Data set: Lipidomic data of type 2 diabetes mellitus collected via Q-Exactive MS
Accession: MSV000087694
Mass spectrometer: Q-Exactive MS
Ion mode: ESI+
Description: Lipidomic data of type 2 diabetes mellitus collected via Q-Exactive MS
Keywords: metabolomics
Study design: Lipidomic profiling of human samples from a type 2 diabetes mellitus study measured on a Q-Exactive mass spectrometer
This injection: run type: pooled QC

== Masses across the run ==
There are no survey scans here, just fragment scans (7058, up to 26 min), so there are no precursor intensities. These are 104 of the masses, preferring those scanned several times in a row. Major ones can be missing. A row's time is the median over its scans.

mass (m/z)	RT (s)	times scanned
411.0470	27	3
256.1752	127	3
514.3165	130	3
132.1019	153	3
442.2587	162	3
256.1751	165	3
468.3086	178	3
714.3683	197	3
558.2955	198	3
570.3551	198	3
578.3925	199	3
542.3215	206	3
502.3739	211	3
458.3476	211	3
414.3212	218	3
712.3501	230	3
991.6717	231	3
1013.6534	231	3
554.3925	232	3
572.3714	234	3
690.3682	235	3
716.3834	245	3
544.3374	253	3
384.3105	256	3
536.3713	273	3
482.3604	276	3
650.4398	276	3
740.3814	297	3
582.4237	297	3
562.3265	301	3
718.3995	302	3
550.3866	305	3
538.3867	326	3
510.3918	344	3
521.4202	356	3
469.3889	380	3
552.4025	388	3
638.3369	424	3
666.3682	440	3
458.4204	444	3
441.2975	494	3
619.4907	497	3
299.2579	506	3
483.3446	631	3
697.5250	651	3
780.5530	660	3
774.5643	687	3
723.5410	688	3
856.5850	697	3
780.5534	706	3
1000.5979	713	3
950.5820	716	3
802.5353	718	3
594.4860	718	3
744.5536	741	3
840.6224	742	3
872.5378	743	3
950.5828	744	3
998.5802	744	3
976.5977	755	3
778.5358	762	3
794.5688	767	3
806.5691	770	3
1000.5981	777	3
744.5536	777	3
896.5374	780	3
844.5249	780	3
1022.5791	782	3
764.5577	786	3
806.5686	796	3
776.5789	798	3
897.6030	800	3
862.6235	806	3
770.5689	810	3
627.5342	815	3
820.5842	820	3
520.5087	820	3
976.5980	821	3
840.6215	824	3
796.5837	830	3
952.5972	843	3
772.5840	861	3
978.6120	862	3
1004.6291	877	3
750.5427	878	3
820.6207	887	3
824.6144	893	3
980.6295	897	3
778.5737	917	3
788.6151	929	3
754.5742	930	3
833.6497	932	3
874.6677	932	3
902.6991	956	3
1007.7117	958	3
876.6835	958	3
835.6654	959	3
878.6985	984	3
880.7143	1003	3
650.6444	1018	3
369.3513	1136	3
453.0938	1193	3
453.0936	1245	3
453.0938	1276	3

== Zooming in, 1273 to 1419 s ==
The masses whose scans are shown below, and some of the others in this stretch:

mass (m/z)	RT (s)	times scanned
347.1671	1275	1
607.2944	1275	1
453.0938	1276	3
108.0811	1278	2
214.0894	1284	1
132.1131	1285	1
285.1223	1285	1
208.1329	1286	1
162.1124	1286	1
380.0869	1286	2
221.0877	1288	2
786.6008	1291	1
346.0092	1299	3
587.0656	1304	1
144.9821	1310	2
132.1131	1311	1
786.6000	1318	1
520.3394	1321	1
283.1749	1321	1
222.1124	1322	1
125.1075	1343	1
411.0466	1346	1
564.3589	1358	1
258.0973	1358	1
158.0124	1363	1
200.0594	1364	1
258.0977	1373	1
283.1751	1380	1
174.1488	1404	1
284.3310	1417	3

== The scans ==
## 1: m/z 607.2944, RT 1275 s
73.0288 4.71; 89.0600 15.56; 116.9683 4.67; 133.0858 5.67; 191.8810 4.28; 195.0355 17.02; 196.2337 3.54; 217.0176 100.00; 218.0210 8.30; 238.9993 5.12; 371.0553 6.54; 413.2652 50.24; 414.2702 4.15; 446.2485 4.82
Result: Small ions: 133.0858 C6H13O3+, 89.0600 C4H9O2+. Formula: undetermined. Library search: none.

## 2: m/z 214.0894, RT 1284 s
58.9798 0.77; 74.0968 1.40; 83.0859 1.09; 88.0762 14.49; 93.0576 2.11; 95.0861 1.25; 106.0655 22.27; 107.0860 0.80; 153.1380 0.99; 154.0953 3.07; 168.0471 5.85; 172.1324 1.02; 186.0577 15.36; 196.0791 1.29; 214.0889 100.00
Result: Ion formula C10H16NO2S+; adduct and structure open.
Peak formulas, by exact mass: 214.0889 = C10H16NO2S+ (precursor) | 196.0791 = C10H14NOS+ loss of H2O | 106.0655 = C7H8N+ | 95.0861 = C7H11+ | 88.0762 = C4H10NO+ | 83.0859 = C6H11+ | 74.0968 = C4H12N+

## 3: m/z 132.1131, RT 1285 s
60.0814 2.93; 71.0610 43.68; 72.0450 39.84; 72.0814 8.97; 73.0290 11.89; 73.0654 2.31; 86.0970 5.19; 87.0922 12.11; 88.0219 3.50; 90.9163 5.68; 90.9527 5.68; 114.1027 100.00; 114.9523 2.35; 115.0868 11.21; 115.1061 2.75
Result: Ion formula C5H14N3O+; adduct and structure open.
Peak formulas, by exact mass: 115.0868 = C5H11N2O+ loss of NH3 | 114.1027 = C5H12N3+ loss of H2O | 87.0922 = C4H11N2+ loss of CH3NO | 72.0814 = C4H10N+ loss of CH4N2O | 72.0450 = C3H6NO+ loss of C2H8N2 | 71.0610 = C3H7N2+ loss of C2H7NO

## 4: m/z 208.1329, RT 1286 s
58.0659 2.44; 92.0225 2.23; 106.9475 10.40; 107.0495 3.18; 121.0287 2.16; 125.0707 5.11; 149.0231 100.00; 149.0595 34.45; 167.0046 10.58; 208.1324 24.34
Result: Ion formula probably C12H18NO2+. Much of the strong signal is not assigned to this ion.

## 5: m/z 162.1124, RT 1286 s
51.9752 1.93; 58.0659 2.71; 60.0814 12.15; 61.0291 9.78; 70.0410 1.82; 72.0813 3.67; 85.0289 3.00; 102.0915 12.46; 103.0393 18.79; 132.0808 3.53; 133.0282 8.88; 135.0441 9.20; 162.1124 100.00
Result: Ion formula C7H16NO3+; adduct and structure open.
Peak formulas, by exact mass: 162.1124 = C7H16NO3+ (precursor) | 103.0393 = C4H7O3+ loss of C3H9N | 102.0915 = C5H12NO+ loss of C2H4O2 | 85.0289 = C4H5O2+ | 72.0813 = C4H10N+ loss of C3H6O3 | 61.0291 = C2H5O2+ | 60.0814 = C3H10N+ | 58.0659 = C3H8N+

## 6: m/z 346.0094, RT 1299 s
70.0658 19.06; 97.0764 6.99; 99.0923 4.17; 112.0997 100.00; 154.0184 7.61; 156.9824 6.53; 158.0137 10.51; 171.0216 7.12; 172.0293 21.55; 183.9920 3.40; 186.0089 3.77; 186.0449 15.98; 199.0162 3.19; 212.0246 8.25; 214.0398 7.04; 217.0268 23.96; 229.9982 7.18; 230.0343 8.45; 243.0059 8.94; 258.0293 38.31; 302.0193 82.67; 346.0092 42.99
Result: Small ions: 97.0764 C5H9N2+, 70.0658 C4H8N+. Formula: undetermined. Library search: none.

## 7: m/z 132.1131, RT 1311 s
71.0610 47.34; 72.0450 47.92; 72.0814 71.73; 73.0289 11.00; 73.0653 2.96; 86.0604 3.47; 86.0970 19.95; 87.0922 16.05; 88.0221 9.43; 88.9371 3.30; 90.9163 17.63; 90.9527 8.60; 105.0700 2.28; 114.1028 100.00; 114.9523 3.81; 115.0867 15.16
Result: Ion formula C5H14N3O+; adduct and structure open.
Peak formulas, by exact mass: 115.0867 = C5H11N2O+ loss of NH3 | 114.1028 = C5H12N3+ loss of H2O | 87.0922 = C4H11N2+ loss of CH3NO | 72.0814 = C4H10N+ loss of CH4N2O | 72.0450 = C3H6NO+ loss of C2H8N2 | 71.0610 = C3H7N2+ loss of C2H7NO

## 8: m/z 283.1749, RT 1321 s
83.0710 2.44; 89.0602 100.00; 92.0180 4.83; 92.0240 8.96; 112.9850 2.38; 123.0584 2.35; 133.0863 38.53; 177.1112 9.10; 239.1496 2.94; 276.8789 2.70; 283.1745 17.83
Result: [M+H]+ of C12H26O7, probably Hexaethylene glycol, OCCOCCOCCOCCOCCOCCO. Likely class: Organooxygen compounds.
Peak formulas, by exact mass: 283.1745 = C12H27O7+ (precursor) | 133.0863 = C6H13O3+ (piece *CCOCCOCCO) | 89.0602 = C4H9O2+ (piece *CCOCCO)
Possible structures for C12H26O7 [M+H]+ (probability): Hexaethylene glycol, OCCOCCOCCOCCOCCOCCO (0.82) | none of these (0.18)

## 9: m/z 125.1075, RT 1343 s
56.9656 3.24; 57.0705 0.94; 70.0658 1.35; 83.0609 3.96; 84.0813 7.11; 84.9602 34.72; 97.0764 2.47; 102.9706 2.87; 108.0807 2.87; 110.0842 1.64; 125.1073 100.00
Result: Ion formula probably C7H13N2+.

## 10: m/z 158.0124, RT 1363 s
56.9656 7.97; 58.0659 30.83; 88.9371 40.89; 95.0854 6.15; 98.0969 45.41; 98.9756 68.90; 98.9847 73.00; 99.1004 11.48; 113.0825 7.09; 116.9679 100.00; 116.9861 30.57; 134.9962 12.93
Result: Likely inorganic or metal-containing ion.

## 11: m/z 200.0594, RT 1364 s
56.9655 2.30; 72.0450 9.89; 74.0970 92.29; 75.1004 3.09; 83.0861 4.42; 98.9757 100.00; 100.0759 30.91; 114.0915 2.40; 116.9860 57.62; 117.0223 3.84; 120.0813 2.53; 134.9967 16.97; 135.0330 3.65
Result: Reads as calcium adduct ion (CaC7H14NO3+).

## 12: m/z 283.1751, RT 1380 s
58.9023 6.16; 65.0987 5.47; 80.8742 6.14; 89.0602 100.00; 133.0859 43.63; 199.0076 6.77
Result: [M+H]+ of C12H26O7; best candidate, uncertain: Hexaethylene glycol, OCCOCCOCCOCCOCCOCCO. Likely class: Organooxygen compounds.
Peak formulas, by exact mass: 133.0859 = C6H13O3+ | 89.0602 = C4H9O2+
Possible structures for C12H26O7 [M+H]+ (probability): Hexaethylene glycol, OCCOCCOCCOCCOCCOCCO (0.62) | none of these (0.38)

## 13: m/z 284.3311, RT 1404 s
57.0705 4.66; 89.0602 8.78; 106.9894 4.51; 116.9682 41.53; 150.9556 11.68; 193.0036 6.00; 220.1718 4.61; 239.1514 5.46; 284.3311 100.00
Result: Small ions: 57.0705 C4H9+. Formula: undetermined. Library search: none.

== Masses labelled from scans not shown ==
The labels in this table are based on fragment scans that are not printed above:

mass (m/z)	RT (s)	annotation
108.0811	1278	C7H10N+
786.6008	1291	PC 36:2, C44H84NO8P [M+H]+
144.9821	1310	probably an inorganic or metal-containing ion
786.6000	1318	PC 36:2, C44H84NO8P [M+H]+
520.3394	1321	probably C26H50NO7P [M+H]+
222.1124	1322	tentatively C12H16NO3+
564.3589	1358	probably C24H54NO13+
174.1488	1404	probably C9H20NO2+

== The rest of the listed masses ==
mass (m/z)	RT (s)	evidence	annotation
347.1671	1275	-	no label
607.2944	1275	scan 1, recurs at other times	no label (perhaps background, or a peak's tail)
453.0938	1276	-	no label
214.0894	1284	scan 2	C10H16NO2S+
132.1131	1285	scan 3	C5H14N3O+
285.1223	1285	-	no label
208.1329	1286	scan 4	tentatively C12H18NO2+ (the spectrum may be mixed)
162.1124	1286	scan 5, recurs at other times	C7H16NO3+ (perhaps background, or a peak's tail)
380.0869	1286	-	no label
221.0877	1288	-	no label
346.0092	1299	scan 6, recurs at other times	no label (perhaps background, or a peak's tail)
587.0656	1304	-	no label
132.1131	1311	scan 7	C5H14N3O+
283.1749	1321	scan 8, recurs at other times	likely Hexaethylene glycol, C12H26O7 [M+H]+, usually a lab contaminant (perhaps background, or a peak's tail)
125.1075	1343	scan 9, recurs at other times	tentatively C7H13N2+ (perhaps background, or a peak's tail)
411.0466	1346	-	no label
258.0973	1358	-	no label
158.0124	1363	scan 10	probably an inorganic or metal-containing ion
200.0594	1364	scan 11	probably a calcium adduct ion
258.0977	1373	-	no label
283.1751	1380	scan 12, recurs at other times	tentatively Hexaethylene glycol, C12H26O7 [M+H]+, usually a lab contaminant (perhaps background, or a peak's tail)
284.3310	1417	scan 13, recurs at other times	no label (perhaps background, or a peak's tail)